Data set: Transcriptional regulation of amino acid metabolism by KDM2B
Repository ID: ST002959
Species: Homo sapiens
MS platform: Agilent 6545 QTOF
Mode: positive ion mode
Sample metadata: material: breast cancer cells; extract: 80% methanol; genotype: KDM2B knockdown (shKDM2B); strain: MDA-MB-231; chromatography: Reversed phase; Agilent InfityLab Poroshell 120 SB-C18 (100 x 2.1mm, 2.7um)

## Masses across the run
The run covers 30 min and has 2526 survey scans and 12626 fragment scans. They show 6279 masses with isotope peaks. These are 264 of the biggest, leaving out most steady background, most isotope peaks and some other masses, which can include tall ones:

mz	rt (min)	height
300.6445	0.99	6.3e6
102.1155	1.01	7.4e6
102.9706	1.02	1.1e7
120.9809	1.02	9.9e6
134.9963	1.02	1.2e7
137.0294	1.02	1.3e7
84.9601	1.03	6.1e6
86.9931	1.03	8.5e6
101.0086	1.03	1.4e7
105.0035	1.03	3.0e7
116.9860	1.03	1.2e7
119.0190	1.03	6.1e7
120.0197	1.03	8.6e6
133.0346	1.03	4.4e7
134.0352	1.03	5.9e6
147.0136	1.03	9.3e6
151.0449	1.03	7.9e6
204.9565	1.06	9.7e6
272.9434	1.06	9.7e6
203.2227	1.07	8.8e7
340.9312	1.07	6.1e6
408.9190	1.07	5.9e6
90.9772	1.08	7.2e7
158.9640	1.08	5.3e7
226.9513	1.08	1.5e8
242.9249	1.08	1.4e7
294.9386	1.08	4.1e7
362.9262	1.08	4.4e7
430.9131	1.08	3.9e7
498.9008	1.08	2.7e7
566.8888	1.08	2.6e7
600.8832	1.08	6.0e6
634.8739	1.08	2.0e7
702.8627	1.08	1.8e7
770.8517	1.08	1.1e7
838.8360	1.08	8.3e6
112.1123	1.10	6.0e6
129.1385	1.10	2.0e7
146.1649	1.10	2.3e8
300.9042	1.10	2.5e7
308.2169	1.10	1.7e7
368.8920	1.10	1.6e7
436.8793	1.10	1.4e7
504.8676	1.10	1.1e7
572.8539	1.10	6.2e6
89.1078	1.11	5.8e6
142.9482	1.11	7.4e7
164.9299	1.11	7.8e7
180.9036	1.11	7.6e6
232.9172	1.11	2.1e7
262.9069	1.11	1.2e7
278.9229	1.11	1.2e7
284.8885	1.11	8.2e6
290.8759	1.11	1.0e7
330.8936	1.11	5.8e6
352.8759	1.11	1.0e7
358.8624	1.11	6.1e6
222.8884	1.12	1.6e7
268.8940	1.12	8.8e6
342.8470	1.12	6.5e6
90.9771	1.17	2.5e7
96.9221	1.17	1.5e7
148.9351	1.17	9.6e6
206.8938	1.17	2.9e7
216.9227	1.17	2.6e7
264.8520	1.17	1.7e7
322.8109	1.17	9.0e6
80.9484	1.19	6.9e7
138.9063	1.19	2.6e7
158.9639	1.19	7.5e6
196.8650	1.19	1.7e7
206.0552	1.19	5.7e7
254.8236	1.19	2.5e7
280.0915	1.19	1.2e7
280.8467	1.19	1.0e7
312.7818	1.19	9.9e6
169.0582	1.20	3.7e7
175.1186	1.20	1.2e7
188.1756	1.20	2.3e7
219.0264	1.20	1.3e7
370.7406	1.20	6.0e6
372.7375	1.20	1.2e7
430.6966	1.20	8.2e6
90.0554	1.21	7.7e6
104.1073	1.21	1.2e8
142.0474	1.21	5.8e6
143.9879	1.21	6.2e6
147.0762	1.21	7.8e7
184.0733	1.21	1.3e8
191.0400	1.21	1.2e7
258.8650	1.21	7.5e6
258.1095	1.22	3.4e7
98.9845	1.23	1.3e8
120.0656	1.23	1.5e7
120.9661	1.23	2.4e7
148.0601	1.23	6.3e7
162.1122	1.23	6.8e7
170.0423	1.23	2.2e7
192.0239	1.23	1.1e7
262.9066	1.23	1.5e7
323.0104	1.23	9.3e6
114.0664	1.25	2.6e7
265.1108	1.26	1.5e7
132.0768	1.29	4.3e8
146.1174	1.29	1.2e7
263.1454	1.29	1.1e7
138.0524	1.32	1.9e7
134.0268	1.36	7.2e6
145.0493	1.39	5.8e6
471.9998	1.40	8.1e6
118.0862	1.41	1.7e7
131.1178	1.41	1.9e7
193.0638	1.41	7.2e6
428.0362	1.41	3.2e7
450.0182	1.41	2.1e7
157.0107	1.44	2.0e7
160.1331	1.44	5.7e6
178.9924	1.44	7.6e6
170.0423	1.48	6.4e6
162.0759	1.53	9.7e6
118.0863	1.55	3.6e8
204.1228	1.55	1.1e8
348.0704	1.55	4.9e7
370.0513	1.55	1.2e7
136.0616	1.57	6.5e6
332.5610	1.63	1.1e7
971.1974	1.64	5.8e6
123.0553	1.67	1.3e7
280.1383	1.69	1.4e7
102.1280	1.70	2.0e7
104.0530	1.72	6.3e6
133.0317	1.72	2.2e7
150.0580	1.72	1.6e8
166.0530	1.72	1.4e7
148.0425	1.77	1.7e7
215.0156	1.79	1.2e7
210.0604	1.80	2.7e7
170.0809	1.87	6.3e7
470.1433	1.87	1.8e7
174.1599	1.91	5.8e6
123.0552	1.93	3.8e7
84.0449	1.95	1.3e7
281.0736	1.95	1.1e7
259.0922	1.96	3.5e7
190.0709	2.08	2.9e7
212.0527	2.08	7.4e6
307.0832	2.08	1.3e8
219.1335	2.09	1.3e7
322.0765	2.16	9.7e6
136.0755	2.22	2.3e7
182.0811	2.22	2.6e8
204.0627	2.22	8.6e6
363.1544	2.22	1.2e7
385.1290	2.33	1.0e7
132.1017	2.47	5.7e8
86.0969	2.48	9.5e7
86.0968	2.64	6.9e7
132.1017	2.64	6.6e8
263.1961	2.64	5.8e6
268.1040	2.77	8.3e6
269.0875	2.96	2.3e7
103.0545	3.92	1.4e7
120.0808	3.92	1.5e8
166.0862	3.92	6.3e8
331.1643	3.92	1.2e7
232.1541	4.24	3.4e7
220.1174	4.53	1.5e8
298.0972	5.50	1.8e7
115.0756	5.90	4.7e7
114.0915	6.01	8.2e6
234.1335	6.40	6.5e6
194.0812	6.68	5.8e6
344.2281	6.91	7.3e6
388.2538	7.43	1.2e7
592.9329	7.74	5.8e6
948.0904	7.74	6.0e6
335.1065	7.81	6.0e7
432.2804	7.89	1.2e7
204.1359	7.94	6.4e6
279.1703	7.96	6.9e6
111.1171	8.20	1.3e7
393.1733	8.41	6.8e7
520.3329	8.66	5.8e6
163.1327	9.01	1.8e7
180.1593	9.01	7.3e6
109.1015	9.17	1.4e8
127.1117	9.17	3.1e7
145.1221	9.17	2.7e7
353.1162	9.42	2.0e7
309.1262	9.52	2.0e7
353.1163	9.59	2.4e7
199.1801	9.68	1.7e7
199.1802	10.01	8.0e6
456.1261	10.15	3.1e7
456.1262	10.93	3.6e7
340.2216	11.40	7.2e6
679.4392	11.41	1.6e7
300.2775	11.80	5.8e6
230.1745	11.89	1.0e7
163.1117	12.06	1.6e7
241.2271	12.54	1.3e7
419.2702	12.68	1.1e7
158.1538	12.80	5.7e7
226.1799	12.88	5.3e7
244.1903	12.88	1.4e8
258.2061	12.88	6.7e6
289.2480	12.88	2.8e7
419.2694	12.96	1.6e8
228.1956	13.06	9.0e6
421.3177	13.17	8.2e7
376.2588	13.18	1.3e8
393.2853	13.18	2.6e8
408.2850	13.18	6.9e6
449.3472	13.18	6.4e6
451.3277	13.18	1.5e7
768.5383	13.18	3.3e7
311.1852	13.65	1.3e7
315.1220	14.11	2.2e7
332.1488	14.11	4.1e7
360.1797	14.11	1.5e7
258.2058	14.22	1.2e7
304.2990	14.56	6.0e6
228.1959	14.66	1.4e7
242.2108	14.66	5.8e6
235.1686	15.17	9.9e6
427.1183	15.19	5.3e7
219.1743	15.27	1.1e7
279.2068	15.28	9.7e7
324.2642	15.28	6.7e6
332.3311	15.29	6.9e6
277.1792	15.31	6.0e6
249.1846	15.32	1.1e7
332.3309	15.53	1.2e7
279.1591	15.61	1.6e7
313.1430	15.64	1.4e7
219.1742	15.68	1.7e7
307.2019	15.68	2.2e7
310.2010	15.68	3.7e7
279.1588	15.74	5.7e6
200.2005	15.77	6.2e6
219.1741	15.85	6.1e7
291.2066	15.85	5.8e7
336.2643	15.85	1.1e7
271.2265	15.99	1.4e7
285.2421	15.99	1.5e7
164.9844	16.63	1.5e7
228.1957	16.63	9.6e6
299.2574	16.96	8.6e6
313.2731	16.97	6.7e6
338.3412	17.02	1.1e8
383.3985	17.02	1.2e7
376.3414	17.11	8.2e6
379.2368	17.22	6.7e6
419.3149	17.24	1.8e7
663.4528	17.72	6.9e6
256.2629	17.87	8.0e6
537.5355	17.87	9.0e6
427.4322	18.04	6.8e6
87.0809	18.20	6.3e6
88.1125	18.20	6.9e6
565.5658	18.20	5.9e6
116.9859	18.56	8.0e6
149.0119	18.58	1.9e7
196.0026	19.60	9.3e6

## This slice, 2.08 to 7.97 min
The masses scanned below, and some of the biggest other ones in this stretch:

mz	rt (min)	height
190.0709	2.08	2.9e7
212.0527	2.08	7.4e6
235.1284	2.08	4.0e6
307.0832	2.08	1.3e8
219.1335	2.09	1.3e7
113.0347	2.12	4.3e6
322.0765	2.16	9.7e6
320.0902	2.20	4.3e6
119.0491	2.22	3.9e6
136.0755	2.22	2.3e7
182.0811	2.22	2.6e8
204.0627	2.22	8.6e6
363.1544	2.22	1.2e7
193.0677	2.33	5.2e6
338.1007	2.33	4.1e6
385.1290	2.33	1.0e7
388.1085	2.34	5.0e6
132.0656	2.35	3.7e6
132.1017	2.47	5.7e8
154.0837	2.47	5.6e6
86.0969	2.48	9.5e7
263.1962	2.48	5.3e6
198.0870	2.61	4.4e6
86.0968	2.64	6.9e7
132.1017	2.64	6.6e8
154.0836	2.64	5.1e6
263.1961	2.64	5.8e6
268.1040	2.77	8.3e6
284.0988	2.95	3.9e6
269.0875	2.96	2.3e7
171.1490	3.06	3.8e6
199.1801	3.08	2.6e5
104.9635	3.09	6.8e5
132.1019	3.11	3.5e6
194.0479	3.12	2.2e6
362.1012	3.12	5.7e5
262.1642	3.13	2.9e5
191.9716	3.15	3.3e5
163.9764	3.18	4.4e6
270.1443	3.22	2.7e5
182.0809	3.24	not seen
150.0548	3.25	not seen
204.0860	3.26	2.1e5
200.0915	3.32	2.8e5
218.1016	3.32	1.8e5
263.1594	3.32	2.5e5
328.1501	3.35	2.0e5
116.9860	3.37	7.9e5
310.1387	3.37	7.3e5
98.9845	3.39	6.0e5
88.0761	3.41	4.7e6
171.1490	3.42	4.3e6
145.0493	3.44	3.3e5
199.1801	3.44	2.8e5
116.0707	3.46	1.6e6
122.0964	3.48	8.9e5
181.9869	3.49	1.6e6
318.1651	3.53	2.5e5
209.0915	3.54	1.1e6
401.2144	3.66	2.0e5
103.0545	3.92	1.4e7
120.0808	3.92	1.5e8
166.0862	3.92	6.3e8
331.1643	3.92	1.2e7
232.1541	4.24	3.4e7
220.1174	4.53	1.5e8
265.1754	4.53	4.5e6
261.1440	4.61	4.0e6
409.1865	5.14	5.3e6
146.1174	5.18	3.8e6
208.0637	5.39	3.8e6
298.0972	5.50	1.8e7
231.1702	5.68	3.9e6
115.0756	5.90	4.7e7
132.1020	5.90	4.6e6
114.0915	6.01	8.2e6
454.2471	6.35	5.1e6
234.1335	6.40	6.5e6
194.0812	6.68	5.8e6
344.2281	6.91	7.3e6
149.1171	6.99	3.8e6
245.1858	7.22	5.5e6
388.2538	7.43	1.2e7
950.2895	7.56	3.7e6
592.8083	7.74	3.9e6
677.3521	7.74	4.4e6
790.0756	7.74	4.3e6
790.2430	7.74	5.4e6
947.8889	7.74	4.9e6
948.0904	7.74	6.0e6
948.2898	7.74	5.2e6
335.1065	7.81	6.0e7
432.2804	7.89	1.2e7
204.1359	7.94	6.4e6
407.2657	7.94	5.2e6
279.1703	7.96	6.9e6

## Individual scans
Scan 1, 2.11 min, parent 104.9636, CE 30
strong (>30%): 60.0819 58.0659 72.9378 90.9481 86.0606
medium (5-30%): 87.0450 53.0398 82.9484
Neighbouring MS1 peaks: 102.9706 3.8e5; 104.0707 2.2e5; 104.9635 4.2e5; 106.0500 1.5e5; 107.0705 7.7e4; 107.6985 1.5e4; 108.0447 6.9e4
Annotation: Reads as iron adduct ion (FeCH5O2+).

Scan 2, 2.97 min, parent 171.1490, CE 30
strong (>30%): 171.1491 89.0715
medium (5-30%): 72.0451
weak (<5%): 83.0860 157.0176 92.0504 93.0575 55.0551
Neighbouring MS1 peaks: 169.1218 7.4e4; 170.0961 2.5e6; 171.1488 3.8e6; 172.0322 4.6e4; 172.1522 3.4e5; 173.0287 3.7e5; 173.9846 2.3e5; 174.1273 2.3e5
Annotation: [M+H]+ of C9H18N2O; best candidate, uncertain: 3-Cyclohexyl-1,1-dimethylurea, CN(C)C(=O)NC1CCCCC1.
Possible structures for C9H18N2O [M+H]+ (probability): 3-Cyclohexyl-1,1-dimethylurea, CN(C)C(=O)NC1CCCCC1 (0.66) | not listed (0.34)
Fragment ions: 72.0451 C3H6NO+ (loss of C6H13N) | 83.0860 C6H11+ (loss of C3H8N2O) | 89.0715 C3H9N2O+ (loss of C6H10) | 92.0504 C6H6N+ | 171.1491 precursor

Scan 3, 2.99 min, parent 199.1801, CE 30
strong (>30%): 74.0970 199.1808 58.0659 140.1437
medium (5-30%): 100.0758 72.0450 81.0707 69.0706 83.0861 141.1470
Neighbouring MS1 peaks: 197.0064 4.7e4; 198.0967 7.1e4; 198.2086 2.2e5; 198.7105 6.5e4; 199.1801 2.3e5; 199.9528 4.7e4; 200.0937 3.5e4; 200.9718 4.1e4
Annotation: Tentative composition C11H23N2O+.
Fragment ions: 58.0659 C3H8N+ | 69.0706 C5H9+ | 72.0450 C3H6NO+ | 74.0970 C4H12N+ | 81.0707 C6H9+ | 83.0861 C6H11+ | 100.0758 C5H10NO+ (loss of C6H13N) | 140.1437 C9H18N+ (loss of C2H5NO) | 199.1808 precursor

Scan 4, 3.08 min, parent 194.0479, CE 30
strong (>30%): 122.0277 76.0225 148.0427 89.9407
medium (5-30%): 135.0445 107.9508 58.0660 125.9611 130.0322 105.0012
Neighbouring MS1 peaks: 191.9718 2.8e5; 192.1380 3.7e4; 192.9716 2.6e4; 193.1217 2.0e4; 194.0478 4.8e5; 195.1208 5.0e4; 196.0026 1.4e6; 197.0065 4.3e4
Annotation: Ion C6H12NO4S+, likely [M+H]+ of C6H11NO4S; structure open.
Possible structures for C6H11NO4S [M+H]+ (probability): Lactoylcysteine, CC(O)C(=O)NC(CS)C(=O)O (0.44) | O=C(CCO)NC(CS)C(=O)O (0.07) | not listed (0.49)
Fragment ions: 58.0660 C3H8N+ | 76.0225 C2H6NS+ | 105.0012 C3H5O2S+ (loss of C3H7NO2) | 122.0277 C3H8NO2S+ (loss of C3H4O2) | 130.0322 C5H8NOS+ (loss of CH2O2 + H2O) | 148.0427 C5H10NO2S+ (loss of CH2O2)

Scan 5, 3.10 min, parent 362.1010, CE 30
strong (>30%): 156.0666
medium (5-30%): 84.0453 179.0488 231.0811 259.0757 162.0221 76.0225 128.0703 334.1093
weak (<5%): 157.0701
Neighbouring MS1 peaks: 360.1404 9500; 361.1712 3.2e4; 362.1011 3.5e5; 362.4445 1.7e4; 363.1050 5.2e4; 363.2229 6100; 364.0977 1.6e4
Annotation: Tentative composition C13H20N3O7S+.
Fragment ions: 76.0225 C2H6NS+ | 84.0453 C4H6NO+ | 128.0703 C6H10NO2+ | 156.0666 C7H10NO3+ | 162.0221 C5H8NO3S+ | 179.0488 C5H11N2O3S+ | 231.0811 C9H15N2O3S+ | 259.0757 C10H15N2O4S+ | 334.1093 C12H20N3O6S+ (loss of CO)

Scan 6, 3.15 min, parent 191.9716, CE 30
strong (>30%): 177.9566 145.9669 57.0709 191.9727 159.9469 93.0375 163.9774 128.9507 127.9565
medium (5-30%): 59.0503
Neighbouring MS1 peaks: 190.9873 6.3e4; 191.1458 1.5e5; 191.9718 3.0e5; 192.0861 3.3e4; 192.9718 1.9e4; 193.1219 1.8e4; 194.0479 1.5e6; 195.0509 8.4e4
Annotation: Reads as inorganic or metal-containing ion.

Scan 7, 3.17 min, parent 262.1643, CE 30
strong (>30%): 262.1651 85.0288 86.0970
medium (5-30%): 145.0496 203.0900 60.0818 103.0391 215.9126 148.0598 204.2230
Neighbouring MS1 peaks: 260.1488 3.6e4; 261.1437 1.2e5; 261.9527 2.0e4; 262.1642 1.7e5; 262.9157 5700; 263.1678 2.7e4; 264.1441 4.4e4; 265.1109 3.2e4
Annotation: Level 3: CAR 5:0;O | C12H23NO5 | [M+H]+. Only the carbons, unsaturation and extra oxygens of the chain are known.
Fragment ions: 60.0818 C3H10N+ | 85.0288 C4H5O2+ | 86.0970 C5H12N+ | 103.0391 C4H7O3+ | 145.0496 C6H9O4+ | 262.1651 precursor

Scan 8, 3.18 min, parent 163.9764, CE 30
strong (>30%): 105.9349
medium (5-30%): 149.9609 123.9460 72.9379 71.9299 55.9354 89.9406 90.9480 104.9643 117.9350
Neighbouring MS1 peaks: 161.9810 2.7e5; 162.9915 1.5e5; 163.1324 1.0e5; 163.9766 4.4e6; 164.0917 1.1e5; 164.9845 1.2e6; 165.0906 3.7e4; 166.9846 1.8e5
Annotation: Reads as inorganic or metal-containing ion.

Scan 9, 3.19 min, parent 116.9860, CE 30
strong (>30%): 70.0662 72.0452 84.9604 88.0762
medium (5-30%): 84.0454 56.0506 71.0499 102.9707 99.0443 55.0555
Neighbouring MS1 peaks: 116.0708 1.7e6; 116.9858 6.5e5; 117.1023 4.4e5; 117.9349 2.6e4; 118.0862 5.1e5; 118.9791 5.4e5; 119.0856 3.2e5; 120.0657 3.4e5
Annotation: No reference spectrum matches. No formula scored well. Precursor loses CH4O to 84.9604.

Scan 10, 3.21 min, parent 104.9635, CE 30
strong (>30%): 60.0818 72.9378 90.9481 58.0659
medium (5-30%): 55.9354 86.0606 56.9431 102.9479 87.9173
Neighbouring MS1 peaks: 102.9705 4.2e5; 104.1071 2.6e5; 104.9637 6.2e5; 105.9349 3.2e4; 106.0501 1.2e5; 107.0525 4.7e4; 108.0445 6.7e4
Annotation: Reads as iron adduct ion (FeCH5O2+).

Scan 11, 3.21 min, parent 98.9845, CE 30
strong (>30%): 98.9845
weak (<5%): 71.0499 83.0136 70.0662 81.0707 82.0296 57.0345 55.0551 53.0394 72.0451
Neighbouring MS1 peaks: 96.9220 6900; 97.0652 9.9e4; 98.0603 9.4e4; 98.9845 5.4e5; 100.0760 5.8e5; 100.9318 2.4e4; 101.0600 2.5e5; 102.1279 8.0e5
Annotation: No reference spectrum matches. No formula scored well.

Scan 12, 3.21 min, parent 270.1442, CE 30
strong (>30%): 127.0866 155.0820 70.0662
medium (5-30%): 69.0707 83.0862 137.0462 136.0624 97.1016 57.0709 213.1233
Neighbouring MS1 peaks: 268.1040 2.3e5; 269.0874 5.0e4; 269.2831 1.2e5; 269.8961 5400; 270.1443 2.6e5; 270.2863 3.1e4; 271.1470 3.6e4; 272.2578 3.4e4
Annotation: [M+H]+ of C12H19N3O4; a weak lead is Gly-Pro-Pro, NCC(=O)N1CCCC1C(=O)N1CCCC1C(=O)O or something close to it.
Fragment ions: 57.0709 C4H9+ | 69.0707 C5H9+ | 70.0662 C4H8N+ | 83.0862 C6H11+ | 97.1016 C7H13+ | 127.0866 C6H11N2O+ | 155.0820 C7H11N2O2+ | 213.1233 C10H17N2O3+ (loss of C2H3NO)

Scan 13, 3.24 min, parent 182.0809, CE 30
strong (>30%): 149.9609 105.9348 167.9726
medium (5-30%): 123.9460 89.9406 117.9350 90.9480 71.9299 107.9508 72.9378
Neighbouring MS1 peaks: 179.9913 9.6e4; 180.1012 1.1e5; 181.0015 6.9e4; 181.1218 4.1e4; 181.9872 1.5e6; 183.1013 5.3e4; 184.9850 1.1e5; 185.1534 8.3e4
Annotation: Composition C9H12NO3+; not identified further. May be an in-source fragment. Some main peaks are unassigned, so the spectrum may be mixed.

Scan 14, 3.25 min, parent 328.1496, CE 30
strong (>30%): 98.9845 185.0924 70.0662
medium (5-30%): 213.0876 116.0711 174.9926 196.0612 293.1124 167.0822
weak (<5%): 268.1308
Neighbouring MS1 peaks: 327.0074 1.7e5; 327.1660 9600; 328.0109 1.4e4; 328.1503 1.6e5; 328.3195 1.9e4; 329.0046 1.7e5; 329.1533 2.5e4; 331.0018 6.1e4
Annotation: Composition C14H22N3O6+; not identified further.
Fragment ions: 70.0662 C4H8N+ | 116.0711 C5H10NO2+ | 167.0822 C8H11N2O2+ | 185.0924 C8H13N2O3+ | 196.0612 C9H10NO4+ | 213.0876 C9H13N2O4+ | 268.1308 C12H18N3O4+ (loss of C2H4O2)

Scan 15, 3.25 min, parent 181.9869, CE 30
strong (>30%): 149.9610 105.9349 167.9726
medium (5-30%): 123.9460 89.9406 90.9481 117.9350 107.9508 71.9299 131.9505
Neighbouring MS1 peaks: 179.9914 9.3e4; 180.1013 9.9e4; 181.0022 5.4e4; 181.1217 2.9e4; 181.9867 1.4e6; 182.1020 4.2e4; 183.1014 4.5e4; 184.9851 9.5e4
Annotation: Reads as inorganic or metal-containing ion.

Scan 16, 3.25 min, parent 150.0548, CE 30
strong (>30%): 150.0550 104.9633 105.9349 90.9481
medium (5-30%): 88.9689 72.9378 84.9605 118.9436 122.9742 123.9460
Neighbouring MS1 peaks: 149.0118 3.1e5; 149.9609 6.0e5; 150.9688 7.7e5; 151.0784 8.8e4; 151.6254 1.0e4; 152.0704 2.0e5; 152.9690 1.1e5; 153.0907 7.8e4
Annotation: Reads as inorganic or metal-containing ion.

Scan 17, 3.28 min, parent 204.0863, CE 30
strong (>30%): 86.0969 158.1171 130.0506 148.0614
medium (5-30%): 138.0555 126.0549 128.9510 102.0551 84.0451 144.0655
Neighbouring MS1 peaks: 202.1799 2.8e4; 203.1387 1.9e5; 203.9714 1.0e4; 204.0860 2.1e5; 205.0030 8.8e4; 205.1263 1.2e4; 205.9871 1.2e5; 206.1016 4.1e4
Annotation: [M+H]+ of C8H13NO5; a weak lead is 2-(propanoylamino)pentanedioic acid, CCC(=O)NC(CCC(=O)O)C(=O)O or something close to it. Likely class: Carboxylic acids and derivatives.
Possible structures for C8H13NO5 [M+H]+ (probability): 2-(propanoylamino)pentanedioic acid, CCC(=O)NC(CCC(=O)O)C(=O)O (0.22) | not listed (0.78)
Fragment ions: 84.0451 C4H6NO+ | 86.0969 C5H12N+ | 102.0551 C4H8NO2+ | 126.0549 C6H8NO2+ (loss of C2H6O3) | 130.0506 C5H8NO3+ (loss of C3H6O2) | 138.0555 C7H8NO2+ | 144.0655 C6H10NO3+ (loss of C2H4O2) | 148.0614 C5H10NO4+ (loss of C3H4O)

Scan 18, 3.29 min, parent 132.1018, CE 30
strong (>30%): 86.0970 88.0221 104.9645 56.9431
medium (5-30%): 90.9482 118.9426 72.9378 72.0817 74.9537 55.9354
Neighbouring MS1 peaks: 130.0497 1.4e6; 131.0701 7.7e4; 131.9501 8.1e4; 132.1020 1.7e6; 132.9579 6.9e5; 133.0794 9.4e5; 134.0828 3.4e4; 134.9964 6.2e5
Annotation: Composition C6H14NO2+; not identified further. Some main peaks are unassigned, so the spectrum may be mixed.

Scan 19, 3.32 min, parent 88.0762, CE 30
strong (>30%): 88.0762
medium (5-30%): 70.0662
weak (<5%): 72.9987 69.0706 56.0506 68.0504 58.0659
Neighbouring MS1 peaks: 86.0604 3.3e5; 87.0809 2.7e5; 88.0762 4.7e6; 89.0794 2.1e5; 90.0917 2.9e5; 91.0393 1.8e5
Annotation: Composition C4H10NO+; not identified further.
Possible structures (probability): Diethanolamine, OCCNCCO as [M+H-H2O]+ (0.28) | 1,2-dimethylaziridin-2-ol, CN1CC1(C)O as [M+H]+ (0.05) | 2-(1-Aziridinyl)ethanol, OCCN1CC1 as [M+H]+ (0.04) | not listed (0.63)
Fragment ions: 70.0662 C4H8N+ (loss of H2O) | 88.0762 precursor

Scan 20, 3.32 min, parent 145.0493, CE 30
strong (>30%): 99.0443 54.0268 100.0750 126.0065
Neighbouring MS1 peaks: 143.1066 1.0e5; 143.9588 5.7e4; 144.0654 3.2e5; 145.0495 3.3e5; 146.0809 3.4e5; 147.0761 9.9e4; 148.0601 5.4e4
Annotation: Composition C6H9O4+; not identified further. Some main peaks are unassigned, so the spectrum may be mixed.

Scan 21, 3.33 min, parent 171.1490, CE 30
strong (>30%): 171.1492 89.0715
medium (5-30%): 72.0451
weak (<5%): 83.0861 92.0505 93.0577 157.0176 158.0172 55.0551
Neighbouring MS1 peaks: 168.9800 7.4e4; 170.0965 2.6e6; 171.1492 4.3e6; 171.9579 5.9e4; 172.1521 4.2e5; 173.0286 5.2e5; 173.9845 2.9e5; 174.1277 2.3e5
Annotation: [M+H]+ of C9H18N2O; best candidate, uncertain: 3-Cyclohexyl-1,1-dimethylurea, CN(C)C(=O)NC1CCCCC1.
Possible structures for C9H18N2O [M+H]+ (probability): 3-Cyclohexyl-1,1-dimethylurea, CN(C)C(=O)NC1CCCCC1 (0.65) | not listed (0.35)
Fragment ions: 72.0451 C3H6NO+ (loss of C6H13N) | 83.0861 C6H11+ (loss of C3H8N2O) | 89.0715 C3H9N2O+ (loss of C6H10) | 92.0505 C6H6N+ | 171.1492 precursor

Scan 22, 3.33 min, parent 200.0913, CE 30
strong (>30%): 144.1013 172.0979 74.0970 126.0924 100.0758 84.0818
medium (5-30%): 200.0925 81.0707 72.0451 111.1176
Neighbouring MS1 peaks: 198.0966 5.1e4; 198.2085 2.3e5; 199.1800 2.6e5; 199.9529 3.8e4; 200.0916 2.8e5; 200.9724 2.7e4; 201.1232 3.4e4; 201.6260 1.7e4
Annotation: Tentative composition C9H14NO4+.
Fragment ions: 72.0451 C3H6NO+ | 81.0707 C6H9+ | 84.0818 C5H10N+ | 100.0758 C5H10NO+ | 126.0924 C7H12NO+ (loss of C2H2O3) | 172.0979 C8H14NO3+ (loss of CO) | 200.0925 precursor

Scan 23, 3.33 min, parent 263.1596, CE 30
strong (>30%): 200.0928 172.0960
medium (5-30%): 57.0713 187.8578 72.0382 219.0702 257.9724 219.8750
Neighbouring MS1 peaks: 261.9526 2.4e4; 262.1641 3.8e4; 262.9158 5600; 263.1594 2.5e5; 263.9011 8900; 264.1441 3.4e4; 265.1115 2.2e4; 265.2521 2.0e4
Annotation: Tentative composition C11H23N2O5+. This scan alone may not settle the call.

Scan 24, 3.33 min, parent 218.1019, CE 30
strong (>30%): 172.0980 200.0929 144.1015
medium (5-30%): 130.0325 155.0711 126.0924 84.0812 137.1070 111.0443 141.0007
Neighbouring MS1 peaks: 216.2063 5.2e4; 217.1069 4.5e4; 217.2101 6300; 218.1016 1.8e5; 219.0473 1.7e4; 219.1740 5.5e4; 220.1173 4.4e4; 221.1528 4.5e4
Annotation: Ion C9H16NO5+, likely [M+H]+ of C9H15NO5; structure open.
Fragment ions: 84.0812 C5H10N+ | 111.0443 C6H7O2+ | 126.0924 C7H12NO+ (loss of C2H4O4) | 144.1015 C7H14NO2+ (loss of C2H2O3) | 155.0711 C8H11O3+ (loss of CH5NO2) | 172.0980 C8H14NO3+ (loss of CH2O2) | 200.0929 C9H14NO4+ (loss of H2O)

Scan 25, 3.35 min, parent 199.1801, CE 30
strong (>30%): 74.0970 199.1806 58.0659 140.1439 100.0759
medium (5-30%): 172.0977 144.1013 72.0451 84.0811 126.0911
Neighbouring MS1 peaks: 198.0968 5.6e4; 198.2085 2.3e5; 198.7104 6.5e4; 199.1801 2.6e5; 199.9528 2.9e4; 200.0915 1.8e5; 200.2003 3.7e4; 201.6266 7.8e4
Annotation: Tentative composition C11H23N2O+.
Fragment ions: 58.0659 C3H8N+ | 72.0451 C3H6NO+ | 74.0970 C4H12N+ | 84.0811 C5H10N+ | 100.0759 C5H10NO+ (loss of C6H13N) | 126.0911 C7H12NO+ (loss of C4H11N) | 140.1439 C9H18N+ (loss of C2H5NO) | 199.1806 precursor

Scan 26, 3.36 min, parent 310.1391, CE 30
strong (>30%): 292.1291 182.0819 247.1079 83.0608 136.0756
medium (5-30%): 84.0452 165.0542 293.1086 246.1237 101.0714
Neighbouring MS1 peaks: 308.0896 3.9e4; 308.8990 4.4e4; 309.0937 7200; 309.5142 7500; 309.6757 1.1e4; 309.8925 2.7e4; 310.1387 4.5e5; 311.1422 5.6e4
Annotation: Composition C14H20N3O5+; not identified further.
Fragment ions: 83.0608 C4H7N2+ | 84.0452 C4H6NO+ | 101.0714 C4H9N2O+ | 136.0756 C8H10NO+ | 165.0542 C7H7N3O2+• | 182.0819 C9H12NO3+ | 247.1079 C13H15N2O3+ (loss of CH5NO2)

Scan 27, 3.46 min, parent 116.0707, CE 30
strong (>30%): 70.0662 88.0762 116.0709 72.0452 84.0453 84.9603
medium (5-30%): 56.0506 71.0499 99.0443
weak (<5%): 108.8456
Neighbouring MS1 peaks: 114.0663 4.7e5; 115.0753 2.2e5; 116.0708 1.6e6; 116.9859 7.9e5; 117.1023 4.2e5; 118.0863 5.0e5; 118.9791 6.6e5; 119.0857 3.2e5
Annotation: Composition C5H10NO2+; not identified further. May be an in-source fragment.
Fragment ions: 56.0506 C3H6N+ (loss of C2H4O2) | 70.0662 C4H8N+ (loss of CH2O2) | 71.0499 C4H7O+ (loss of CH3NO) | 72.0452 C3H6NO+ (loss of C2H4O) | 84.0453 C4H6NO+ (loss of CH4O) | 88.0762 C4H10NO+ (loss of CO) | 99.0443 C5H7O2+ (loss of NH3) | 116.0709 precursor

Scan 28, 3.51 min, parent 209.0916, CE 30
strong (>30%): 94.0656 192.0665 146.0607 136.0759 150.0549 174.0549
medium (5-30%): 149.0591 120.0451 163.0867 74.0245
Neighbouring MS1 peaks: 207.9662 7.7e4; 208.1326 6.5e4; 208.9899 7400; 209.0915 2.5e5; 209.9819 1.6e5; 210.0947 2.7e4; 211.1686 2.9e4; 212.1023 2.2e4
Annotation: Kynurenine, C10H12N2O3, [M+H]+, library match (level 2). SMILES Nc1ccccc1C(=O)CC(N)C(=O)O.
Fragment ions: 74.0245 C2H4NO2+ | 94.0656 C6H8N+ from *c1ccccc1N | 120.0451 C7H6NO+ from *C(=O)c1ccccc1N | 136.0759 C8H10NO+ from *CC(=O)c1ccccc1N | 146.0607 C9H8NO+ (loss of CH5NO2) | 150.0549 C8H8NO2+ (loss of C2H5NO) | 163.0867 C9H11N2O+ (loss of CH2O2) | 174.0549 C10H8NO2+ (loss of H2O + NH3) | 192.0665 C10H10NO3+ (loss of NH3)

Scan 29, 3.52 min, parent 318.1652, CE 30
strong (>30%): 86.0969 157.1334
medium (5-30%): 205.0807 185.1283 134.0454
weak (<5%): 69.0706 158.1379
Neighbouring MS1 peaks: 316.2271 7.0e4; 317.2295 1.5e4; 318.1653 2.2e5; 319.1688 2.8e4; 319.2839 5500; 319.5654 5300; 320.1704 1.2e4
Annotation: Ion C13H24N3O6+, likely [M+H]+ of C13H23N3O6; structure open.
Fragment ions: 86.0969 C5H12N+ | 134.0454 C4H8NO4+ | 157.1334 C8H17N2O+ | 185.1283 C9H17N2O2+

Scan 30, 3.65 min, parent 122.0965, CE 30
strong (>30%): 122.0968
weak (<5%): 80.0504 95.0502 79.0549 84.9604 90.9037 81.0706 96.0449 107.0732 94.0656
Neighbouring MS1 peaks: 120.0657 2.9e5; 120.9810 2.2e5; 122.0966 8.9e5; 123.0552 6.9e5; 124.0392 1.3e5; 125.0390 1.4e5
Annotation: Composition C8H12N+; not identified further.
Fragment ions: 79.0549 C6H7+ (loss of C2H5N) | 80.0504 C5H6N+ (loss of C3H6) | 81.0706 C6H9+ (loss of C2H3N) | 94.0656 C6H8N+ (loss of C2H4) | 107.0732 C7H9N+• | 122.0968 precursor

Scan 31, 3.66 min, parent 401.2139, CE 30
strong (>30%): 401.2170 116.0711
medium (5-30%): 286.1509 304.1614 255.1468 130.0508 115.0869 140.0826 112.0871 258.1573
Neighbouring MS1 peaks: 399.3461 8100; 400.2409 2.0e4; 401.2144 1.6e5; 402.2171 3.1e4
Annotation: Ion C16H29N6O6+, likely [M+H]+ of C16H28N6O6; structure open.
Fragment ions: 112.0871 C5H10N3+ | 115.0869 C5H11N2O+ | 116.0711 C5H10NO2+ | 130.0508 C5H8NO3+ | 140.0826 C6H10N3O+ | 255.1468 C11H19N4O3+ | 258.1573 C10H20N5O3+ | 401.2170 precursor

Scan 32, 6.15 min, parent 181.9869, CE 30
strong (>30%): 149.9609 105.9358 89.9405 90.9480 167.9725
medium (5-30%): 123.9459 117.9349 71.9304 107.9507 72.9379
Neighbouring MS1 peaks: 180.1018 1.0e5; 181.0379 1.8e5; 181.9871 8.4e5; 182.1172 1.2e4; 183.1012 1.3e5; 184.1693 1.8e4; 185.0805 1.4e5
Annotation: Reads as inorganic or metal-containing ion.

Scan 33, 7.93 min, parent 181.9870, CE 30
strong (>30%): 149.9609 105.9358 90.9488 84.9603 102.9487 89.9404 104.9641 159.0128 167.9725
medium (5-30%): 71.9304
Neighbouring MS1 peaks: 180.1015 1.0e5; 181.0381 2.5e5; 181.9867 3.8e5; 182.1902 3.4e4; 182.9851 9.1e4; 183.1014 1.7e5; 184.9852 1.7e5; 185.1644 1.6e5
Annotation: Reads as inorganic or metal-containing ion.

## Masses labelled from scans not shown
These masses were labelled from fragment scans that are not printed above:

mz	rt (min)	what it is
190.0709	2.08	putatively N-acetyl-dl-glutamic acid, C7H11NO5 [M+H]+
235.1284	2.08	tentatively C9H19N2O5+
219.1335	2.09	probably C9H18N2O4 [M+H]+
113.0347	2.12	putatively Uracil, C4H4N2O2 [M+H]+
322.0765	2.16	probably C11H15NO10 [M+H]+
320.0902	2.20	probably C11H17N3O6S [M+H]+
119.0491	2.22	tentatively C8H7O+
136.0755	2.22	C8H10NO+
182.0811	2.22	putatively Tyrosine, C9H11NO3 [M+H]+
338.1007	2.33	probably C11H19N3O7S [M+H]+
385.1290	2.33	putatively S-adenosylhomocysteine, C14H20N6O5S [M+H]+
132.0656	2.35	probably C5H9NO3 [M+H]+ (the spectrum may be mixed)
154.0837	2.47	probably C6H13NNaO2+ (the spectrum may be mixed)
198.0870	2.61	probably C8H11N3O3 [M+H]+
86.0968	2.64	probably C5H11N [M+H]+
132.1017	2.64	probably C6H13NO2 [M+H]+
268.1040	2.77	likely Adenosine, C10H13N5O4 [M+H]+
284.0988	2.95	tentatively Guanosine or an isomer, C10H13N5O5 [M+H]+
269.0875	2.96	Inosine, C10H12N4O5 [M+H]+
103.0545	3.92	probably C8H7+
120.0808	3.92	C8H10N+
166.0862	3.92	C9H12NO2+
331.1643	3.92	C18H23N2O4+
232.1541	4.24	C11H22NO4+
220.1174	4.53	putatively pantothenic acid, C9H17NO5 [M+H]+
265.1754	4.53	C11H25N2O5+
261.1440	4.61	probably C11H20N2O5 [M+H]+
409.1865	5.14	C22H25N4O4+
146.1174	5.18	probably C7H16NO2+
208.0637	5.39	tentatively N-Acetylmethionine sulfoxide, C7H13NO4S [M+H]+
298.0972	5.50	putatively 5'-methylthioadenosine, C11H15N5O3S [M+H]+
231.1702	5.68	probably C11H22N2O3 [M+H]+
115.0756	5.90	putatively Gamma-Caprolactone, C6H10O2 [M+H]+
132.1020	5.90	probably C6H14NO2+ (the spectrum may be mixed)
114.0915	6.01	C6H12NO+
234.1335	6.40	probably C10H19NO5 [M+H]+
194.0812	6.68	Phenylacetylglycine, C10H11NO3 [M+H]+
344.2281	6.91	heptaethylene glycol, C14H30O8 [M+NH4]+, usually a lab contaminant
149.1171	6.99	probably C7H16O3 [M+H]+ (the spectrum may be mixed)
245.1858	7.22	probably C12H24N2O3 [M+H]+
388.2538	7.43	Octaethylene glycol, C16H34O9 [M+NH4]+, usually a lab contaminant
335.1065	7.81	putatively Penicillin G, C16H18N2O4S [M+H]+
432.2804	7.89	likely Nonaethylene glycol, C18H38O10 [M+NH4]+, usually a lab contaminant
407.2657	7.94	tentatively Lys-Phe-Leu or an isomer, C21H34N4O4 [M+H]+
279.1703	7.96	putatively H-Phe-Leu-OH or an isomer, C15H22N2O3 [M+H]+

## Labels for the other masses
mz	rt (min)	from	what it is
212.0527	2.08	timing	probably [M+Na]+ of the molecule that gives 190.0709 (putatively N-acetyl-dl-glutamic acid)
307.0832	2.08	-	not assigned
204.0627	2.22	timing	probably [M+Na]+ of the molecule that gives 182.0811 (putatively Tyrosine)
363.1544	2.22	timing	probably [2M+H]+ of the molecule that gives 182.0811 (putatively Tyrosine)
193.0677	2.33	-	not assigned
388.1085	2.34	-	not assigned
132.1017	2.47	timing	probably [M+H]+ of the molecule that gives 154.0837 (C6H13NO2)
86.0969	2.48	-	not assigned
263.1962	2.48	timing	probably [2M+H]+ of the molecule that gives 154.0837 (C6H13NO2)
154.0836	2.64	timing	probably [M+Na]+ of the molecule that gives 132.1017 (C6H13NO2)
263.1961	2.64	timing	probably [2M+H]+ of the molecule that gives 132.1017 (C6H13NO2)
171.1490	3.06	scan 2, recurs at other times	tentatively 3-Cyclohexyl-1,1-dimethylurea, C9H18N2O [M+H]+ (perhaps background, or a peak's tail)
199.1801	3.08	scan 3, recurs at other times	tentatively C11H23N2O+ (perhaps background, or a peak's tail)
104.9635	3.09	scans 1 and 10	probably an iron adduct ion
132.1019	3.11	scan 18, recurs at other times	probably C6H14NO2+ (the spectrum may be mixed) (perhaps background, or a peak's tail)
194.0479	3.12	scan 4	probably C6H11NO4S [M+H]+
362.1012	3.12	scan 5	tentatively C13H20N3O7S+
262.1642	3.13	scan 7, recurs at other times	CAR 5:0;O, C12H23NO5 [M+H]+ (perhaps background, or a peak's tail)
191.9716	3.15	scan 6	probably an inorganic or metal-containing ion
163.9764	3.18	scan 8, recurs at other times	probably an inorganic or metal-containing ion (perhaps background, or a peak's tail)
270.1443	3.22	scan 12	tentatively Gly-Pro-Pro or an isomer, C12H19N3O4 [M+H]+
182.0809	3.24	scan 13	probably C9H12NO3+ (the spectrum may be mixed) (not in the survey scan, so doubtful)
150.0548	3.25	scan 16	probably an inorganic or metal-containing ion (not in the survey scan, so doubtful)
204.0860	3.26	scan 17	tentatively 2-(propanoylamino)pentanedioic acid or an isomer, C8H13NO5 [M+H]+
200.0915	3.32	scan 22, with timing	probably [M+H-H2O]+ of the molecule that gives 218.1016 (C9H15NO5)
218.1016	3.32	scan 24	probably C9H15NO5 [M+H]+
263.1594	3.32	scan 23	tentatively C11H23N2O5+
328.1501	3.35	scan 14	C14H22N3O6+
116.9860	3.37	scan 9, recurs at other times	not assigned (perhaps background, or a peak's tail)
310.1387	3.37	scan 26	C14H20N3O5+
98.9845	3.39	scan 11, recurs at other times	not assigned (perhaps background, or a peak's tail)
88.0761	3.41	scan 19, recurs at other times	C4H10NO+ (perhaps background, or a peak's tail)
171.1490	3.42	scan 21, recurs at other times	tentatively 3-Cyclohexyl-1,1-dimethylurea, C9H18N2O [M+H]+ (perhaps background, or a peak's tail)
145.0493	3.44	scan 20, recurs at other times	probably C6H9O4+ (the spectrum may be mixed) (perhaps background, or a peak's tail)
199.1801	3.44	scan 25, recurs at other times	tentatively C11H23N2O+ (perhaps background, or a peak's tail)
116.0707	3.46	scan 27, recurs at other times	C5H10NO2+ (perhaps background, or a peak's tail)
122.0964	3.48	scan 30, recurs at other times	C8H12N+ (perhaps background, or a peak's tail)
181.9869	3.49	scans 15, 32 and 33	probably an inorganic or metal-containing ion
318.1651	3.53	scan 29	probably C13H23N3O6 [M+H]+
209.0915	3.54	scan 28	putatively Kynurenine, C10H12N2O3 [M+H]+
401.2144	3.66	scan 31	probably C16H28N6O6 [M+H]+
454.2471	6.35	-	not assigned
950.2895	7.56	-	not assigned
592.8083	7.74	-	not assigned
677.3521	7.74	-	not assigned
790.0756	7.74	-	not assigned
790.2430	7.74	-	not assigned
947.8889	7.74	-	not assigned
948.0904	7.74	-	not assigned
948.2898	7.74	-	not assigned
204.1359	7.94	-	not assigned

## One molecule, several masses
- At 2.08 min, 2 masses probably come from one molecule, putatively N-acetyl-dl-glutamic acid (C7H11NO5): 190.0709 [M+H]+ and 212.0527 [M+Na]+.
- At 2.22 min, 3 masses probably come from one molecule, putatively Tyrosine (C9H11NO3): 182.0811 [M+H]+, 204.0627 [M+Na]+ and 363.1544 [2M+H]+.
- At 2.47 min, 3 masses probably come from one molecule, C6H13NO2: 154.0837 [M+Na]+, 132.1017 [M+H]+ and 263.1962 [2M+H]+.
- At 2.64 min, 3 masses probably come from one molecule, C6H13NO2: 132.1017 [M+H]+, 154.0836 [M+Na]+ and 263.1961 [2M+H]+.
- At 3.32 min, 2 masses probably come from one molecule, C9H15NO5: 218.1016 [M+H]+ and 200.0915 [M+H-H2O]+.